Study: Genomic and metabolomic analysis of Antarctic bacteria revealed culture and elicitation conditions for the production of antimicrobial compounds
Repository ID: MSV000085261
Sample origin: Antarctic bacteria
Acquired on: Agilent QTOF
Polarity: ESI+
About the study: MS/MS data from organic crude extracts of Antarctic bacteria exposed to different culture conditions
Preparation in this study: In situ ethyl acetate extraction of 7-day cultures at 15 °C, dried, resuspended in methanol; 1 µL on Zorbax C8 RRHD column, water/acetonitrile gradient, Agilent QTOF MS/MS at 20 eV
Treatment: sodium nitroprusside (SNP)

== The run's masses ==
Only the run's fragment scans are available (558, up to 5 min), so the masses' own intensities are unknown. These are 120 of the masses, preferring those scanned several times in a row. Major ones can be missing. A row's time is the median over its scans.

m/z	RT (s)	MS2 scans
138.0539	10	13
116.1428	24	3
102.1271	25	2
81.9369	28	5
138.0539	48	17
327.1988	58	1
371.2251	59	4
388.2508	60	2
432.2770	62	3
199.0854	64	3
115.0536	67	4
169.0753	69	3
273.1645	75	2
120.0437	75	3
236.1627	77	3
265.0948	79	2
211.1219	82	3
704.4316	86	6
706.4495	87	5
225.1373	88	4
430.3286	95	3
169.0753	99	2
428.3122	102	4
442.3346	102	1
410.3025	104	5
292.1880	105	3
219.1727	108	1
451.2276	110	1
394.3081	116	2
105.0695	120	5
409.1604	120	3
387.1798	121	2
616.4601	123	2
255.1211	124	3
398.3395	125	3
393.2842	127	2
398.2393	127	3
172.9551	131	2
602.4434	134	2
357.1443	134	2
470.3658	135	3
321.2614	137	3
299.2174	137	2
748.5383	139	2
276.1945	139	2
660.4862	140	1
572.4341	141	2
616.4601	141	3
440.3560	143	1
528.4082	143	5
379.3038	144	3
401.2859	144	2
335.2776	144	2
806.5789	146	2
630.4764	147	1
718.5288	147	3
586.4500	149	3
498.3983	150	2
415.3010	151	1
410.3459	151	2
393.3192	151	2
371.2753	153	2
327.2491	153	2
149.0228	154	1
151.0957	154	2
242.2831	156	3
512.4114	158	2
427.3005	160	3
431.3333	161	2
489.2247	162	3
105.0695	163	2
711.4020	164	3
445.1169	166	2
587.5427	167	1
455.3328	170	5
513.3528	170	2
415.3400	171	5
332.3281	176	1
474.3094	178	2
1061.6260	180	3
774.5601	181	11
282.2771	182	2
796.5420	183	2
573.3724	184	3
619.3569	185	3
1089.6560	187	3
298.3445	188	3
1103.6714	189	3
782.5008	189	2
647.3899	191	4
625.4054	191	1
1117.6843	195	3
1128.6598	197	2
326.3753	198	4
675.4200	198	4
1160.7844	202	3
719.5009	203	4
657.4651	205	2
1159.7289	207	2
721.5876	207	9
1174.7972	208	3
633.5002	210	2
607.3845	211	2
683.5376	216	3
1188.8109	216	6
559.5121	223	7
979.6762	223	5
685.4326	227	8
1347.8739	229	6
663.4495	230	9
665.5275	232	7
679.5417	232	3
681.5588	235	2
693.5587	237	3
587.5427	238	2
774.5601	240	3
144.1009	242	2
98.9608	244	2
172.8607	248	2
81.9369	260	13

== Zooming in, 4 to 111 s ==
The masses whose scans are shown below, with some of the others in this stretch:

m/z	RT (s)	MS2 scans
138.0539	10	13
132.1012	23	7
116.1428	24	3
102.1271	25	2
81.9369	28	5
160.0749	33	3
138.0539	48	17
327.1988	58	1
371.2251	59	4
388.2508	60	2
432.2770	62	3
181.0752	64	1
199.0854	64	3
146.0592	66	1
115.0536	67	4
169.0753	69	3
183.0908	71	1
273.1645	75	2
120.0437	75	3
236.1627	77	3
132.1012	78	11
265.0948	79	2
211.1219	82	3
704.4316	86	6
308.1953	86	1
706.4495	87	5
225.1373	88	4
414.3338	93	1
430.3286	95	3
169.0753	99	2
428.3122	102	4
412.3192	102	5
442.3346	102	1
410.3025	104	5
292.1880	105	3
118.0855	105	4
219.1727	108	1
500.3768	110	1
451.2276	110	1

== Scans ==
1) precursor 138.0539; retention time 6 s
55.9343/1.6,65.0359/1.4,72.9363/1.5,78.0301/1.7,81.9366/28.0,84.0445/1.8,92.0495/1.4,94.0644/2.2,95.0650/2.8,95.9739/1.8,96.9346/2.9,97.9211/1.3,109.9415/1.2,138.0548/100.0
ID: Composition C7H8NO2+; not identified further. This scan alone may not settle the call.

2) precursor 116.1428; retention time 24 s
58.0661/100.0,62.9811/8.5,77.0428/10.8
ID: Likely formula C7H17N ([M+H]+, ion C7H18N+).
Possible structures for C7H17N [M+H]+ (probability):
  Tuaminoheptane, CCCCCC(C)N (0.34)
  Heptylamine, CCCCCCCN (0.08)
  Methylhexanamine, CCC(C)CC(C)N (0.08)
  none of these (0.50)

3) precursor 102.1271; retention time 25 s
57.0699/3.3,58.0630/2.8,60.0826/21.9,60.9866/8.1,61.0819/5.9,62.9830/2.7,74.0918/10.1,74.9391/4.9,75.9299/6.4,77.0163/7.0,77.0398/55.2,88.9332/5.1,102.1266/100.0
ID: Tentative composition C6H16N+.

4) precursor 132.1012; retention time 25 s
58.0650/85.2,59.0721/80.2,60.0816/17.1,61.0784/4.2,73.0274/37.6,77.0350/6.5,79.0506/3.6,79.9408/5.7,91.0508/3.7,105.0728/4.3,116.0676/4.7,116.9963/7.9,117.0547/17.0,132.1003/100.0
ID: Composition C6H14NO2+; not identified further. This scan alone may not settle the call.
Possible structures (probability):
  (2-hydroxy-3-oxopropyl)-trimethylazanium, C[N+](C)(C)CC(O)C=O as [M]+ (0.16)
  Beta-alanine betaine, C[N+](C)(C)CCC(=O)[O-] as [M+H]+ (0.07)
  none of these (0.77)

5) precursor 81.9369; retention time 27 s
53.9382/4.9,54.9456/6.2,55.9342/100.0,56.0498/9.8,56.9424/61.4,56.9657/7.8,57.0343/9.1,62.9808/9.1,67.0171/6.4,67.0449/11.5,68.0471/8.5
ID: Likely inorganic or metal-containing ion.

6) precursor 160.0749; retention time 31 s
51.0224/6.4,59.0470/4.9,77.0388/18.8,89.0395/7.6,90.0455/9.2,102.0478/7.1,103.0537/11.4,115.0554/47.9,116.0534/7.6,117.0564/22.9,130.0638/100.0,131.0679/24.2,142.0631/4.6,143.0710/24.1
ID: Fragment formulas: 130.0638 C9H8N+, 115.0554 C9H7+, 77.0388 C6H5+. Tentatively quinolin-4-ylmethanol, OCc1ccnc2ccccc12 (C10H9NO, [M+H]+). Likely class: Quinolines and derivatives.
Possible structures for C10H9NO [M+H]+ (probability):
  quinolin-4-ylmethanol, OCc1ccnc2ccccc12 (0.57)
  none of these (0.43)

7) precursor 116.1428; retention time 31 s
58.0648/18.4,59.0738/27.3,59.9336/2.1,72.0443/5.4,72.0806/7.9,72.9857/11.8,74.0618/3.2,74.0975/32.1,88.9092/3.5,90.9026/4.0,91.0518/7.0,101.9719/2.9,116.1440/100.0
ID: Likely formula C7H17N ([M+H]+, ion C7H18N+). Likely class: Organonitrogen compounds. This scan alone may not settle the call.
Possible structures for C7H17N [M+H]+ (probability):
  Tuaminoheptane, CCCCCC(C)N (0.31)
  CCCN(CC)CC (0.11)
  N-methyl-N-propan-2-ylpropan-1-amine, CCCN(C)C(C)C (0.06)
  none of these (0.52)

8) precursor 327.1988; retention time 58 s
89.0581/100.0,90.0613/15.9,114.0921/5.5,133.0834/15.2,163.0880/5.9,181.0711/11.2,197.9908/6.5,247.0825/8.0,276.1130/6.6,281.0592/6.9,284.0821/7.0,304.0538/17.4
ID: Assigned product ions: 181.0711 C6H13O6+, 89.0581 C4H9O2+. [M+H]+ of C14H30O8, probably heptaethylene glycol, OCCOCCOCCOCCOCCOCCOCCO.
Possible structures for C14H30O8 [M+H]+ (probability):
  heptaethylene glycol, OCCOCCOCCOCCOCCOCCOCCO (0.71)
  none of these (0.29)

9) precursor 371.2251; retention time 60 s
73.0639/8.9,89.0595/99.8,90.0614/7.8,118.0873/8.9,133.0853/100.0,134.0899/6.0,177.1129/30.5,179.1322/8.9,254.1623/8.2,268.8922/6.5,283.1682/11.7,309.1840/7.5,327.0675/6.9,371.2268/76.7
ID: [M+H]+ of C16H34O9, probably Octaethylene glycol, OCCOCCOCCOCCOCCOCCOCCOCCO.
Possible structures for C16H34O9 [M+H]+ (probability):
  Octaethylene glycol, OCCOCCOCCOCCOCCOCCOCCOCCO (0.88)
  none of these (0.12)

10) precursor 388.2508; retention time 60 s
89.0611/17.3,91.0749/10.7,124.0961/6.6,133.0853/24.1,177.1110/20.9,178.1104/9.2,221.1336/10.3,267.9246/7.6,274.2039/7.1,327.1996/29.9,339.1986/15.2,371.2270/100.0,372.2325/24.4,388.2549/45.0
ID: Comes out with scan 9, and together they fit one molecule, C16H34O9, as [M+H]+ there and [M+NH4]+ here. Fragments: 371.2270 C16H35O9+, 327.1996 C14H31O8+, 177.1110 C8H17O4+, 133.0853 C6H13O3+. [M+NH4]+ of C16H34O9, probably Octaethylene glycol, OCCOCCOCCOCCOCCOCCOCCOCCO. Likely class: Organooxygen compounds.
Possible structures for C16H34O9 [M+NH4]+ (probability):
  Octaethylene glycol, OCCOCCOCCOCCOCCOCCOCCOCCO (0.85)
  none of these (0.15)

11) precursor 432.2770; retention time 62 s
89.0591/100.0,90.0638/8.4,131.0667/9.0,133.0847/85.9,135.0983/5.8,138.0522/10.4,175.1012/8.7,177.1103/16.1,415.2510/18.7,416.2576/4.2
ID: Fragment formulas: 415.2510 C18H39O10+, 177.1103 C8H17O4+, 133.0847 C6H13O3+, 89.0591 C4H9O2+. [M+NH4]+ of C18H38O10, probably Nonaethylene glycol, OCCOCCOCCOCCOCCOCCOCCOCCOCCO.
Possible structures for C18H38O10 [M+NH4]+ (probability):
  Nonaethylene glycol, OCCOCCOCCOCCOCCOCCOCCOCCOCCO (0.86)
  none of these (0.14)

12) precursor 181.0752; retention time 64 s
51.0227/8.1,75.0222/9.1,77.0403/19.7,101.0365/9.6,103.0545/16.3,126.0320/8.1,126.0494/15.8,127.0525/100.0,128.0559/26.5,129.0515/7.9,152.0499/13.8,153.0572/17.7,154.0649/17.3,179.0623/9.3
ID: Peaks explained: 154.0649 C11H8N+, 127.0525 C10H7+. Composition C12H9N2+; not identified further.

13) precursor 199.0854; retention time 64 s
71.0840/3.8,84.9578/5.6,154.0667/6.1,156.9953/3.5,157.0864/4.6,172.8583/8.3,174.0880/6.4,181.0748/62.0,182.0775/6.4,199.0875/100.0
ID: Likely formula C12H10N2O ([M+H]+, ion C12H11N2O+). This scan alone may not settle the call.

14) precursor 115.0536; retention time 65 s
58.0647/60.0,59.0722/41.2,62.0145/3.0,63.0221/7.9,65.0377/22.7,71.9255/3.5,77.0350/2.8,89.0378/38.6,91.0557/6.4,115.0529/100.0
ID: Tentative composition C9H7+. Possibly formed in the source.

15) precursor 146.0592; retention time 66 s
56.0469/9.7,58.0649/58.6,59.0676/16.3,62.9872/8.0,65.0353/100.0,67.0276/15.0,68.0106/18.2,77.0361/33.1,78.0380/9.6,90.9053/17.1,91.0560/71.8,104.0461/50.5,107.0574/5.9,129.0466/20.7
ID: Composition C9H8NO+; not identified further. Some main peaks are unassigned, so the spectrum may be mixed.

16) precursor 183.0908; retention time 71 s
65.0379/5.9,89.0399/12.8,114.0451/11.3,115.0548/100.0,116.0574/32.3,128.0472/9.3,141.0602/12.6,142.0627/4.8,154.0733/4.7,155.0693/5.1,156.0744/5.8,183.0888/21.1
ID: Tentatively Harman, Cc1nccc2c1[nH]c1ccccc12 or a related isomer (C12H10N2, [M+H]+). This scan alone may not settle the call.
Possible structures for C12H10N2 [M+H]+ (probability):
  Harman, Cc1nccc2c1[nH]c1ccccc12 (0.39)
  Marinoquinoline A, Cc1nc2ccccc2c2cc[nH]c12 (0.07)
  none of these (0.54)

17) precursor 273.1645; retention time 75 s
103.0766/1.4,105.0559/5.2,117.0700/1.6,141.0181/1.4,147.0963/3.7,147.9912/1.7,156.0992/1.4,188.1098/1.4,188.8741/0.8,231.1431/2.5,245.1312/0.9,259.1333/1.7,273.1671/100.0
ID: Low-mass fragments fit 117.0700 C9H9+, 103.0766 C5H11O2+.

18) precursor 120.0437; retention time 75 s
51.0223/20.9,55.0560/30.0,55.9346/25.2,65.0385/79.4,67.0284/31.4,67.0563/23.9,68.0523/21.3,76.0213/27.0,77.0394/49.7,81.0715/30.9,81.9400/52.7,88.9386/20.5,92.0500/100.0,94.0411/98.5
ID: Assigned product ions: 92.0500 C6H6N+, 77.0394 C6H5+, 65.0385 C5H5+, 51.0223 C4H3+. Likely formula C7H5NO ([M+H]+, ion C7H6NO+). Some main peaks are unassigned, so the spectrum may be mixed.

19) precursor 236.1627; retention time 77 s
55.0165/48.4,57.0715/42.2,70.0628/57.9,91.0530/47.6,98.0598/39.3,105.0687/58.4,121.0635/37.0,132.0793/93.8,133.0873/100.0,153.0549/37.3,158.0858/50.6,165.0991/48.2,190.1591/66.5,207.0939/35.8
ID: Fragments: 190.1591 C13H20N+, 132.0793 C9H10N+, 105.0687 C8H9+. Tentative composition C14H22NO2+.
Possible structures for C14H21NO2 [M+H]+ (probability):
  CC(C)CNCC1OCc2ccccc2CO1 (0.19)
  CNCC(O)c1ccc(C(=O)C(C)(C)C)cc1 (0.10)
  none of these (0.71)

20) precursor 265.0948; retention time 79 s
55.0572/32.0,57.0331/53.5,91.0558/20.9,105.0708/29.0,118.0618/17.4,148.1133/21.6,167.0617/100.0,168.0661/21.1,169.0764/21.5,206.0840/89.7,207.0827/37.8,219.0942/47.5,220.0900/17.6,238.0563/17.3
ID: Assigned product ions: 169.0764 C11H9N2+, 105.0708 C8H9+, 57.0331 C3H5O+. Tentative composition C16H13N2O2+.

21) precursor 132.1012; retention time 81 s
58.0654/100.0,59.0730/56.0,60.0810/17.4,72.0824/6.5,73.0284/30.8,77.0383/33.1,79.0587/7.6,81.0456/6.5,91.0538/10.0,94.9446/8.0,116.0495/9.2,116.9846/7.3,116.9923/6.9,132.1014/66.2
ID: Composition C6H14NO2+; not identified further. This scan alone may not settle the call.
Possible structures (probability):
  (2-hydroxy-3-oxopropyl)-trimethylazanium, C[N+](C)(C)CC(O)C=O as [M]+ (0.16)
  Beta-alanine betaine, C[N+](C)(C)CCC(=O)[O-] as [M+H]+ (0.07)
  none of these (0.77)

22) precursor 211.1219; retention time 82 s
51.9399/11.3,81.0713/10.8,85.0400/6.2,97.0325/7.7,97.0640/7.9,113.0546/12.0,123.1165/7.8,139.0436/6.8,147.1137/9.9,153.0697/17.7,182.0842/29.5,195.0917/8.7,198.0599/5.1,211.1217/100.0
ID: Peaks explained: 195.0917 C13H11N2+, 153.0697 C12H9+, 81.0713 C6H9+. Tentatively 3-Amino-9-ethylcarbazole, CCn1c2ccccc2c2cc(N)ccc21 or a related isomer (C14H14N2, [M+H]+).

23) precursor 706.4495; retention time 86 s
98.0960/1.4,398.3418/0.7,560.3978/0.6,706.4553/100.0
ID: Assigned ions: 560.3978 C33H54NO6+, 398.3418 C27H44NO+, 98.0960 C6H12N+. Likely beta-Chaconine, CC1CCC2C(C)C3C(CC4C5CC=C6CC(OC7OC(CO)C(O)C(O)C7OC7OC(C)C(O)C(O)C7O)CCC6(C)C5CCC43C)N2C1 or a close isomer (C39H63NO10, [M+H]+). Likely class: Steroids and steroid derivatives.
Possible structures for C39H63NO10 [M+H]+ (probability):
  beta-Chaconine, CC1CCC2C(C)C3C(CC4C5CC=C6CC(OC7OC(CO)C(O)C(O)C7OC7OC(C)C(O)C(O)C7O)CCC6(C)C5CCC43C)N2C1 (0.19)
  CC1CCC(C(C)C2(C)CCC3C2=CCC2C3CC=C3CC(OC4OC(CO)C(O)C(O)C4OC4OC(C)C(O)C(O)C4O)CCC32C)NC1 (0.08)
  beta2-Chaconine, CC1CCC2C(C)C3C(CC4C5CC=C6CC(OC7OC(CO)C(OC8OC(C)C(O)C(O)C8O)C(O)C7O)CCC6(C)C5CCC43C)N2C1 (0.06)
  CC1CCC2C(C)C3C(CC4C5CC=C6CC(OC7OC(COC8OC(C)C(O)C(O)C8O)C(O)C(O)C7O)CCC6(C)C5CCC43C)N2C1 (in silico) (0.04)
  none of these (0.63)

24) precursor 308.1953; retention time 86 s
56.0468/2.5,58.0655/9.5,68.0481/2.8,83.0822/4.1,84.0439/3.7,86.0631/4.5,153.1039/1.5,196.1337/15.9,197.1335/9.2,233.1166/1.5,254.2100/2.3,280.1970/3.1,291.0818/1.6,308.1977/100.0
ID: Likely formula C16H25N3O3 ([M+H]+, ion C16H26N3O3+). This scan alone may not settle the call.

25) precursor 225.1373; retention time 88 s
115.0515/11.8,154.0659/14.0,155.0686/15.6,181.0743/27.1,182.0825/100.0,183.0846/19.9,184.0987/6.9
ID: Assigned ions: 181.0743 C12H9N2+, 154.0659 C11H8N+. Tentatively 1-butyl-9H-pyrido[3,4-b]indole, CCCCc1nccc2c1[nH]c1ccccc12 or a related isomer (C15H16N2, [M+H]+).

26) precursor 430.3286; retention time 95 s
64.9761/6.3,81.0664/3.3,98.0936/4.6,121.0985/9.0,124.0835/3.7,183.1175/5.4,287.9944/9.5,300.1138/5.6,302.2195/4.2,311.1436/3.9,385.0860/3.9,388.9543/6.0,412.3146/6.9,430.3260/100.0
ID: Tentative composition C27H44NO3+. This scan alone may not settle the call.

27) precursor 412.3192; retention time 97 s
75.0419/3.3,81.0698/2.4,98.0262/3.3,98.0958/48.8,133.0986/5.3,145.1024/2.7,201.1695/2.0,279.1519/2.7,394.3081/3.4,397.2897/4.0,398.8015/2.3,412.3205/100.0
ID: Composition C27H42NO2+; not identified further. This scan alone may not settle the call.

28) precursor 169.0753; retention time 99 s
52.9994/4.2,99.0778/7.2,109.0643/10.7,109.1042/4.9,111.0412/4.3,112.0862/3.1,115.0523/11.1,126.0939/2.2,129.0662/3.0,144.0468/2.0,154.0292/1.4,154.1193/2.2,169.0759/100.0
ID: Composition C11H9N2+; not identified further. This scan alone may not settle the call.

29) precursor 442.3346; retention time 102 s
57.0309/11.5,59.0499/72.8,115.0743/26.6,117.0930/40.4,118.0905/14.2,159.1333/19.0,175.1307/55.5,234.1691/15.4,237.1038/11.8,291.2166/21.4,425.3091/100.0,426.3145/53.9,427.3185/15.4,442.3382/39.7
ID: Peaks explained: 425.3091 C21H45O8+, 175.1307 C9H19O3+, 59.0499 C3H7O+. [M+NH4]+ of C21H44O8, probably PPG (7), CC(O)COC(C)COC(C)COC(C)COC(C)COC(C)COC(C)CO.
Possible structures for C21H44O8 [M+NH4]+ (probability):
  PPG (7), CC(O)COC(C)COC(C)COC(C)COC(C)COC(C)COC(C)CO (0.83)
  none of these (0.17)

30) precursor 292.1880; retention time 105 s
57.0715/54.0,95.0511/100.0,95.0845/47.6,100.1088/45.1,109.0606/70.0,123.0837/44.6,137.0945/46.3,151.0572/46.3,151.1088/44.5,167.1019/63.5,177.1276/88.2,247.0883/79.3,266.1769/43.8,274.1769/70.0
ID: Neutral losses: H2O to 274.1769.

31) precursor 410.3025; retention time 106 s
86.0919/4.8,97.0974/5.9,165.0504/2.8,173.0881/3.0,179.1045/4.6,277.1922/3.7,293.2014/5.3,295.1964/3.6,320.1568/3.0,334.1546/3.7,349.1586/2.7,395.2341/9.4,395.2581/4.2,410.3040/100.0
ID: Tentative composition C27H40NO2+. This scan alone may not settle the call.

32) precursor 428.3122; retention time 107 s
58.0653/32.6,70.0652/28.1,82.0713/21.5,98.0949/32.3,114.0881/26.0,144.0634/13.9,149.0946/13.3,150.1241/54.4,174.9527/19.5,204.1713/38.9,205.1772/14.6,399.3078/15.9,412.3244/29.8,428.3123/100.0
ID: Low-mass fragments fit 98.0949 C6H12N+, 70.0652 C4H8N+, 58.0653 C3H8N+. Often a marker: 70.0652 (proline immonium); isomers are possible.

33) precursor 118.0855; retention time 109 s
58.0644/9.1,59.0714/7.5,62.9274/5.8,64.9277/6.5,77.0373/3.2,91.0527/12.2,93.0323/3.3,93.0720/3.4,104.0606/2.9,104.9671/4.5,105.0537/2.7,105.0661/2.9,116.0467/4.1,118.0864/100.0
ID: Tentative composition C5H12NO2+.

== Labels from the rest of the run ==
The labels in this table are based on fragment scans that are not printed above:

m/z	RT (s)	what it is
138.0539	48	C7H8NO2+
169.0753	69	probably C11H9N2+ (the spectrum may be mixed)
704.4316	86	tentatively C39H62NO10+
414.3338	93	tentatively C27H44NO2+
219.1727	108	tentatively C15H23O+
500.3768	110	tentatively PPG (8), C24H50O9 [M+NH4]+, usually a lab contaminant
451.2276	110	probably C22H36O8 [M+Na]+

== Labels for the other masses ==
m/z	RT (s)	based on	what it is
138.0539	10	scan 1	probably C7H8NO2+
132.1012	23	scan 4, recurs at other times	probably C6H14NO2+ (perhaps background, or a peak's tail)
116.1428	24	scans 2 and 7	probably C7H17N [M+H]+
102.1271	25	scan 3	tentatively C6H16N+
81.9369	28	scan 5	probably an inorganic or metal-containing ion
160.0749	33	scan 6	tentatively quinolin-4-ylmethanol, C10H9NO [M+H]+
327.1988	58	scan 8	likely heptaethylene glycol, C14H30O8 [M+H]+, usually a lab contaminant
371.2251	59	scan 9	likely Octaethylene glycol, C16H34O9 [M+H]+, usually a lab contaminant
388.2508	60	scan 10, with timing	probably [M+NH4]+ of the molecule that gives 371.2251 (likely Octaethylene glycol), usually a lab contaminant
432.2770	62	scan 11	likely Nonaethylene glycol, C18H38O10 [M+NH4]+, usually a lab contaminant
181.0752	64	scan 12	C12H9N2+
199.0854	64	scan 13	probably C12H10N2O [M+H]+
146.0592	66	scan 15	probably C9H8NO+ (the spectrum may be mixed)
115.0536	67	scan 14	tentatively C9H7+
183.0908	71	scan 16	tentatively Harman or an isomer, C12H10N2 [M+H]+
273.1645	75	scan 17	unlabelled
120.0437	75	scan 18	probably C7H5NO [M+H]+ (the spectrum may be mixed)
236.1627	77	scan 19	tentatively C14H22NO2+
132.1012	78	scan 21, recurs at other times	probably C6H14NO2+ (perhaps background, or a peak's tail)
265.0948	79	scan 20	tentatively C16H13N2O2+
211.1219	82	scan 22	tentatively 3-Amino-9-ethylcarbazole or an isomer, C14H14N2 [M+H]+, usually a lab contaminant
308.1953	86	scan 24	probably C16H25N3O3 [M+H]+
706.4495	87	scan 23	likely beta-Chaconine or an isomer, C39H63NO10 [M+H]+
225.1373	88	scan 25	tentatively 1-butyl-9H-pyrido[3,4-b]indole or an isomer, C15H16N2 [M+H]+
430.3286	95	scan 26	tentatively C27H44NO3+
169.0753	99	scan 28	probably C11H9N2+
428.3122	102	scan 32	unlabelled
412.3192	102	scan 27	probably C27H42NO2+
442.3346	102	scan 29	likely PPG (7), C21H44O8 [M+NH4]+, usually a lab contaminant
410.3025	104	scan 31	tentatively C27H40NO2+
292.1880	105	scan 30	unlabelled
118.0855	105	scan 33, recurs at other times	tentatively C5H12NO2+ (perhaps background, or a peak's tail)

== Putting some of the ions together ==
- At 59 s, 2 masses probably come from one molecule, likely Octaethylene glycol (C16H34O9), usually a lab contaminant: 371.2251 [M+H]+ and 388.2508 [M+NH4]+.